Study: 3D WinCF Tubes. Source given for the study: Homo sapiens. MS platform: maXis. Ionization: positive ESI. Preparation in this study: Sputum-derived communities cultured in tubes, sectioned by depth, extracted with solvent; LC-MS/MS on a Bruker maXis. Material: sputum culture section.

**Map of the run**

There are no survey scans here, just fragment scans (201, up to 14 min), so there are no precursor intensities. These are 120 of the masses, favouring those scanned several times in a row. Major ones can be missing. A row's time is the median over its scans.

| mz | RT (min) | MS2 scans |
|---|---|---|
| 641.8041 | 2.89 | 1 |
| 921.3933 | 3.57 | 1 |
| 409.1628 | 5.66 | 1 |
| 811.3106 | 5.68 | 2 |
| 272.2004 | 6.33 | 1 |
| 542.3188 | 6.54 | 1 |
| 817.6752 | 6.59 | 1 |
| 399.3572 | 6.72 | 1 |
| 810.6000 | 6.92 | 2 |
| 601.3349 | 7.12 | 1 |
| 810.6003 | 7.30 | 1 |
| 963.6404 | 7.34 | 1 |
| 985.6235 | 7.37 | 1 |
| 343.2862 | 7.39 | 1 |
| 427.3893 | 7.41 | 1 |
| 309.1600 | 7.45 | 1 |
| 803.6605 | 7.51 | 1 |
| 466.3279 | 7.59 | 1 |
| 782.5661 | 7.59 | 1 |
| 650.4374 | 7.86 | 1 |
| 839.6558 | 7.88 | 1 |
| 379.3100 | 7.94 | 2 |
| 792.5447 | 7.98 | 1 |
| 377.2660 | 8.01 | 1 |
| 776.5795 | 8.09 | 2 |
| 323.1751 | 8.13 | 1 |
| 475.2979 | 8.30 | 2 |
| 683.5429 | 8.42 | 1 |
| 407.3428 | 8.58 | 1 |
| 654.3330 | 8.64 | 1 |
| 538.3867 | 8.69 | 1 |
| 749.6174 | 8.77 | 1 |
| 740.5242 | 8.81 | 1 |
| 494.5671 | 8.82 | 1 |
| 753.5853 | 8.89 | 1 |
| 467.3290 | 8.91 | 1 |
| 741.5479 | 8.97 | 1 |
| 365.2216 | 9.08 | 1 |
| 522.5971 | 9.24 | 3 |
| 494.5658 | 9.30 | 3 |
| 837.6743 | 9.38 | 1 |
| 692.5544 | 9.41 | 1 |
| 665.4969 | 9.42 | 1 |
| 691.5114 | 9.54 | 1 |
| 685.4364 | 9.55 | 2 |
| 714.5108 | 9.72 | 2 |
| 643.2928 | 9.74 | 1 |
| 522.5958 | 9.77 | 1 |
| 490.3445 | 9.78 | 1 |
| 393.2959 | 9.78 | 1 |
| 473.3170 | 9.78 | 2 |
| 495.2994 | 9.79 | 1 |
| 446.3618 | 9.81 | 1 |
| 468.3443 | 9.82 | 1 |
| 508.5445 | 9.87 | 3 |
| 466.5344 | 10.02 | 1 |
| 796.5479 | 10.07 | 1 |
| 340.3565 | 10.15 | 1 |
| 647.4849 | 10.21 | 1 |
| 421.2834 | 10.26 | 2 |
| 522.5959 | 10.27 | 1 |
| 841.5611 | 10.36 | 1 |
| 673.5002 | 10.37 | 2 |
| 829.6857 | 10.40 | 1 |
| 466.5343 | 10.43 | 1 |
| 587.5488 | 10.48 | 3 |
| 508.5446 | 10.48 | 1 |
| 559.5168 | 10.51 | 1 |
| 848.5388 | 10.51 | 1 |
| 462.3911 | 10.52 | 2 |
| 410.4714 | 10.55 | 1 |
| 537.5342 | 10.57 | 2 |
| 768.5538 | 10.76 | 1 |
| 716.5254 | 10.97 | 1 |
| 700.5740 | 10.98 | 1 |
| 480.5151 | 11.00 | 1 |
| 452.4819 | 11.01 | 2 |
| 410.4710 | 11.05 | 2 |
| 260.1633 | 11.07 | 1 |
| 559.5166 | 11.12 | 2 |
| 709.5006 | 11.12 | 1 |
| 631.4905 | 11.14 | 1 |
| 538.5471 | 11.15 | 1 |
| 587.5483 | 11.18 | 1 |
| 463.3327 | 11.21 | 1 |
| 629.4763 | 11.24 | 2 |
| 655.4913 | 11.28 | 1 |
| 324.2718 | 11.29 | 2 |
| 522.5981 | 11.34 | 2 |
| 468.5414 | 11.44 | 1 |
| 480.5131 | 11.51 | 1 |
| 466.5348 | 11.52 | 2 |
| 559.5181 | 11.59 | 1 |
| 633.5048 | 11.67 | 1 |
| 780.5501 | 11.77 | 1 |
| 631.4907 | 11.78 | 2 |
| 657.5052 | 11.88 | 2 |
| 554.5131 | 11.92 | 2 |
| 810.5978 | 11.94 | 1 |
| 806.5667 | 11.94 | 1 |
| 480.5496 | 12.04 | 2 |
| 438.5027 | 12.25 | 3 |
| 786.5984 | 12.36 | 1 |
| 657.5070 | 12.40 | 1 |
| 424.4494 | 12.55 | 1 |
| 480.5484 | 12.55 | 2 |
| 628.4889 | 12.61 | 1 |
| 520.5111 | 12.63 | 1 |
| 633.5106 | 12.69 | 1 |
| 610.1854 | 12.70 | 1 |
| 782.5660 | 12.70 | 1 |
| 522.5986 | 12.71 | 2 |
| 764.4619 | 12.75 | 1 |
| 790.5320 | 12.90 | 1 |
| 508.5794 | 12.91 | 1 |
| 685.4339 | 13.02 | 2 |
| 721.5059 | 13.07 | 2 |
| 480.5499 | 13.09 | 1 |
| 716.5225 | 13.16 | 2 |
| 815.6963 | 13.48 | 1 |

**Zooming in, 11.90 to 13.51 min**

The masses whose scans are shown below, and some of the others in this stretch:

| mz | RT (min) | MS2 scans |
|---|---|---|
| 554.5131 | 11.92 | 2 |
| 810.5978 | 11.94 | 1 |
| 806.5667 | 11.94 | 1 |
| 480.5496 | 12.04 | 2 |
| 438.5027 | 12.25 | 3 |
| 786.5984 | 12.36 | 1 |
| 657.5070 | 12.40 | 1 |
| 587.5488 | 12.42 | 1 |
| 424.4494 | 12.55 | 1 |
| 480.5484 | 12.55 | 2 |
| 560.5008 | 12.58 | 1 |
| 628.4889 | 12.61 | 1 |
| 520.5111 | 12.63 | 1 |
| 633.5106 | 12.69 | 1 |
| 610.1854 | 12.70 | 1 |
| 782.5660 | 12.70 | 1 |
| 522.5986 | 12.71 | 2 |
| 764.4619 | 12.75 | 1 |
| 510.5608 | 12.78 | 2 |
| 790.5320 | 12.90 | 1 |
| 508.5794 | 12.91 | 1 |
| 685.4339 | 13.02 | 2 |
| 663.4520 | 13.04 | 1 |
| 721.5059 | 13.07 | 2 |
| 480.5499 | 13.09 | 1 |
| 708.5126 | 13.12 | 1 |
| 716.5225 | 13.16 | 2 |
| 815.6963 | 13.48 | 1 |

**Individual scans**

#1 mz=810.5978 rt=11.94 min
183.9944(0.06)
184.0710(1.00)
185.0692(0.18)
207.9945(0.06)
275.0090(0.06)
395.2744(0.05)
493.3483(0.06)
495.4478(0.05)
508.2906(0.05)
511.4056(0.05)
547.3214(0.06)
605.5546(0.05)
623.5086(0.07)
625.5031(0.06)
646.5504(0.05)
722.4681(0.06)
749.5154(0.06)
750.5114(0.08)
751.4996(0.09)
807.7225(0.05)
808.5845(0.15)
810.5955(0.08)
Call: Level 3: PC 38:4 | C46H84NO8P | [M+H]+.

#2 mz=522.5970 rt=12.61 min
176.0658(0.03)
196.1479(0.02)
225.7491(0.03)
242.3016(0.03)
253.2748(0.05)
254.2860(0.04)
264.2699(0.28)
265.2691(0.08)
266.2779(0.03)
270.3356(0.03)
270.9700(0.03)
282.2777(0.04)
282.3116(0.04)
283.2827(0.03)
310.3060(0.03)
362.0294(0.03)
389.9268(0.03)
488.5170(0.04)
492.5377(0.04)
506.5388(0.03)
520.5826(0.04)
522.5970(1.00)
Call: Best ion formula, uncertain: C36H76N+.

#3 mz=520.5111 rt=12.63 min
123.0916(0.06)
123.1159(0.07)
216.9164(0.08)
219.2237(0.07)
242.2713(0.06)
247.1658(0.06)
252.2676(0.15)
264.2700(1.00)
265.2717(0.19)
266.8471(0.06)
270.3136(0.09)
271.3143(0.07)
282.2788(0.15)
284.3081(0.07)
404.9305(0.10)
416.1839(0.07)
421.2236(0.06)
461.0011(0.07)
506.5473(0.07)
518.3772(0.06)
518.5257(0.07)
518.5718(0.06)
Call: The fragments point to ceramide: Cer 18:1;O2/16:0, C34H67NO3, [M+H-H2O]+.

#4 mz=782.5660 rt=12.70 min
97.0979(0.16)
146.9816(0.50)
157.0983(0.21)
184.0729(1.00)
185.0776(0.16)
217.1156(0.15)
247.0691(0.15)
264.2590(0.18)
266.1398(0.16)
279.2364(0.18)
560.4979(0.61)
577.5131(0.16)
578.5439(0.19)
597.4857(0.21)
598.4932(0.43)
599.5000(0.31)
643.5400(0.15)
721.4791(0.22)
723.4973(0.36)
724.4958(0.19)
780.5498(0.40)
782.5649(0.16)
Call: Assigned ions: 723.4973 C41H72O8P+, 643.5400 C38H76O5P+, 599.5000 C39H67O4+, 266.1398 C14H20NO4+. Likely the lipid PC 36:4 (C44H80NO8P, [M+H]+). (p = 0.77)

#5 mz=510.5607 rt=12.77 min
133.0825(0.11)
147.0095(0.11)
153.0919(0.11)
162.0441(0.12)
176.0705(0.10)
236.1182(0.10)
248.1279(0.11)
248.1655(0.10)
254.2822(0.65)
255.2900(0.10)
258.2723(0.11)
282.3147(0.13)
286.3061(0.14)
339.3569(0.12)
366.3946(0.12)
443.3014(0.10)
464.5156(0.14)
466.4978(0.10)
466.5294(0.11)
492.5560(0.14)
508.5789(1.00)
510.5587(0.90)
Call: Precursor loses C2H6O to 464.5156. Small ions: 153.0919 C9H13O2+.

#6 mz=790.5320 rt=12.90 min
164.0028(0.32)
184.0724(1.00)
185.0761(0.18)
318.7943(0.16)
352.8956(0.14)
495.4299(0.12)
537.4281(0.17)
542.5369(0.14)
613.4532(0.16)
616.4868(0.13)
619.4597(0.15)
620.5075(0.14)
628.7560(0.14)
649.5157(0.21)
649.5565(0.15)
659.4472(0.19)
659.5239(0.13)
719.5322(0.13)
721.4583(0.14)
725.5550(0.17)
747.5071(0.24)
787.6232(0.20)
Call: Best ion formula, uncertain: C45H77NO8P+. This scan alone may not settle the call.

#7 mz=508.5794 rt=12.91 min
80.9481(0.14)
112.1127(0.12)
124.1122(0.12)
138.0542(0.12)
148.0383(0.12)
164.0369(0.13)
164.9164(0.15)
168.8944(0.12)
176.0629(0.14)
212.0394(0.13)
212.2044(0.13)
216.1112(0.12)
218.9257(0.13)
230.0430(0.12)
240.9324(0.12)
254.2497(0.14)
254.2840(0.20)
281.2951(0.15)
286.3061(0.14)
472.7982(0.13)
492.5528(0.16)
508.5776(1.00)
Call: Best ion formula, uncertain: C35H74N+. This scan alone may not settle the call. Much of the strong signal is not assigned to this ion.

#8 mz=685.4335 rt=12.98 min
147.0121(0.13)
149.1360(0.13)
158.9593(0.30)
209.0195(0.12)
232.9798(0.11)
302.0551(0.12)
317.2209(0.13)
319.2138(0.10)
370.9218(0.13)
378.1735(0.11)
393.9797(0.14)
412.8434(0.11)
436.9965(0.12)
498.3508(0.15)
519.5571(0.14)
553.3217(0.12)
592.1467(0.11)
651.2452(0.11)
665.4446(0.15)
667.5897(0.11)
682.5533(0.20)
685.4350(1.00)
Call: Ion formula C42H63NaO4P+; adduct and structure open. Another ion of the same compound would help confirm this.

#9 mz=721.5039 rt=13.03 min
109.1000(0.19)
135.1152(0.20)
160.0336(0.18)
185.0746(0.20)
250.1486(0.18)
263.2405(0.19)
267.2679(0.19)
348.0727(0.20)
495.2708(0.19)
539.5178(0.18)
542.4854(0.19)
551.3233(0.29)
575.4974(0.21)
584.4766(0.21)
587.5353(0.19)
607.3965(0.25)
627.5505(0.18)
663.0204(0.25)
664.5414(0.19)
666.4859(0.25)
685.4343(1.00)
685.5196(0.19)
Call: Best ion formula, uncertain: C38H74O10P+. This scan alone may not settle the call. Much of the strong signal is not assigned to this ion.

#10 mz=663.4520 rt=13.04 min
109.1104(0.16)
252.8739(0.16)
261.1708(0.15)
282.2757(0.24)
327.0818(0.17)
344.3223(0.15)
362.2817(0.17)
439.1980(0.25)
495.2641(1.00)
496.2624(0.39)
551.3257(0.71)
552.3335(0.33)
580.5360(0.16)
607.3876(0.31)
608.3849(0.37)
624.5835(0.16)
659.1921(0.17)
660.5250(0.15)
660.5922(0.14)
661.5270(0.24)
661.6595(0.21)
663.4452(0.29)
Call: [M+H]+ of C42H63O4P; a weak lead is Tris(2,4-di-tert-butylphenyl)phosphate, CC(C)(C)c1ccc(OP(=O)(Oc2ccc(C(C)(C)C)cc2C(C)(C)C)Oc2ccc(C(C)(C)C)cc2C(C)(C)C)c(C(C)(C)C)c1 or something close to it. Much of the strong signal is not assigned to this ion.

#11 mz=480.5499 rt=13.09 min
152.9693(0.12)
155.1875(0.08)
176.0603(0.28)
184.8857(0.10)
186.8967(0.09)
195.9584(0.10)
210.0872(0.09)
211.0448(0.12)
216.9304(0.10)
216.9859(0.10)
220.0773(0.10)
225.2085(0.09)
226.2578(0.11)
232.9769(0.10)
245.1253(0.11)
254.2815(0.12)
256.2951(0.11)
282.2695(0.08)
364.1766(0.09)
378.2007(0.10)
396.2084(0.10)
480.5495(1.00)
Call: Best ion formula, uncertain: C33H70N+.

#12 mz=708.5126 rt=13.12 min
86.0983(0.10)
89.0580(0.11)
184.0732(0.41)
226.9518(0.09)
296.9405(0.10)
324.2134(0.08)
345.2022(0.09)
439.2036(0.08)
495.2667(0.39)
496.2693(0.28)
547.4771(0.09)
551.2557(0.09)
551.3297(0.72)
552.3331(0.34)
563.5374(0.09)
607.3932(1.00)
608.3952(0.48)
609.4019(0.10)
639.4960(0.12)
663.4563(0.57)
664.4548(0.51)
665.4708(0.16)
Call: Precursor loses C2H7N to 663.4563. Small ions: 89.0580 C4H9O2+.

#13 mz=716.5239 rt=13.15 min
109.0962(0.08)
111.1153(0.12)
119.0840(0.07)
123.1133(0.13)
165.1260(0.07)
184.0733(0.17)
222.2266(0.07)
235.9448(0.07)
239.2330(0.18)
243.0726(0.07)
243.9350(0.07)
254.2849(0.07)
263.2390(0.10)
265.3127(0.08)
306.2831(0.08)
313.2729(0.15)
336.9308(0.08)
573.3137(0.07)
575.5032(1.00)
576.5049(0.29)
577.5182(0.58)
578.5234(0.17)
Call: Peaks explained: 577.5182 C37H69O4+, 575.5032 C37H67O4+. Ion formula C39H75NO8P+; adduct and structure open. (p = 0.99)

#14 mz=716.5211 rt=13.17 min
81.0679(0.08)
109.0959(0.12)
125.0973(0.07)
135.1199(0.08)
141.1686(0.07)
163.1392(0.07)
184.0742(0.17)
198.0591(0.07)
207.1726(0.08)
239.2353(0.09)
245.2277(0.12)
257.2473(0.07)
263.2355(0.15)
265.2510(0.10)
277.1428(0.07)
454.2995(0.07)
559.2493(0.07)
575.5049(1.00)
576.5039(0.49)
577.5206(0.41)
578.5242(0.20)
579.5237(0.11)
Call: Assigned ions: 577.5206 C37H69O4+, 575.5049 C37H67O4+, 263.2355 C18H31O+, 245.2277 C18H29+. Ion formula C39H75NO8P+; adduct and structure open. (p = 0.98)

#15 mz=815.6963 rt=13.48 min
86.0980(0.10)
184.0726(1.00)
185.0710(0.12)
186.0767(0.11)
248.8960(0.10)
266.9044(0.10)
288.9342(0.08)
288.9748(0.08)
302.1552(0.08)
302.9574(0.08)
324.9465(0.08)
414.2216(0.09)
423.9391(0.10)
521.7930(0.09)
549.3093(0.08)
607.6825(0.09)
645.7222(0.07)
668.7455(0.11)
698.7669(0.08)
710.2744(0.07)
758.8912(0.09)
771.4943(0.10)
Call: Fragments are those of a sphingomyelin. Mass fits SM 42:1;O2, C47H95N2O6P, as [M+H]+.

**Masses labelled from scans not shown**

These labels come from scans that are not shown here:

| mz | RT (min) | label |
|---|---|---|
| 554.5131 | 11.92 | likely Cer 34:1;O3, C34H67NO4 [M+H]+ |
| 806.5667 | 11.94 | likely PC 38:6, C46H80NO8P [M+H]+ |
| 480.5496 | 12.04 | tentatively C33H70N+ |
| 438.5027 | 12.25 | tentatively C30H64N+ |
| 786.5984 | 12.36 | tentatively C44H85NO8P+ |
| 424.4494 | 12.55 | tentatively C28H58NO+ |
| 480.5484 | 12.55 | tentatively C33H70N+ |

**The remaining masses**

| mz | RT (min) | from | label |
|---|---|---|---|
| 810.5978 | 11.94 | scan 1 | PC 38:4, C46H84NO8P [M+H]+ |
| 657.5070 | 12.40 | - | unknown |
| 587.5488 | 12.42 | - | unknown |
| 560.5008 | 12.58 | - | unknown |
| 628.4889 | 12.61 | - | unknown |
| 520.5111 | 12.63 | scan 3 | Cer 18:1;O2/16:0, C34H67NO3 [M+H-H2O]+ |
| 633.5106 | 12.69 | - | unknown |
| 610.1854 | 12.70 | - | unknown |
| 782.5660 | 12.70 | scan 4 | likely PC 36:4, C44H80NO8P [M+H]+ |
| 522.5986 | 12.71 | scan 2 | tentatively C36H76N+ |
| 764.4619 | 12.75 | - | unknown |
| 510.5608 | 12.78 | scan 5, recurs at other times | unknown (perhaps background, or a peak's tail) |
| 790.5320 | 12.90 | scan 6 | tentatively C45H77NO8P+ |
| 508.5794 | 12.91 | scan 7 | tentatively C35H74N+ (the spectrum may be mixed) |
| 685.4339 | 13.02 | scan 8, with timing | probably [M+Na]+ of the molecule that gives 663.4520 (tentatively Tris(2,4-di-tert-butylphenyl)phosphate or an isomer), usually a lab contaminant |
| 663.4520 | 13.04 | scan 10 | tentatively Tris(2,4-di-tert-butylphenyl)phosphate or an isomer, C42H63O4P [M+H]+ (the spectrum may be mixed), usually a lab contaminant |
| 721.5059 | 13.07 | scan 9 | tentatively C38H74O10P+ (the spectrum may be mixed) |
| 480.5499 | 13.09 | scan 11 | tentatively C33H70N+ |
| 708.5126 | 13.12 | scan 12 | unknown |
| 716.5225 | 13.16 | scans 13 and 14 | C39H75NO8P+ |
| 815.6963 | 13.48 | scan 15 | SM 42:1;O2, C47H95N2O6P [M+H]+ |

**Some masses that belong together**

- At 13.04 min, 2 masses probably come from one molecule, tentatively Tris(2,4-di-tert-butylphenyl)phosphate or an isomer (C42H63O4P), usually a lab contaminant: 663.4520 [M+H]+ and 685.4339 [M+Na]+.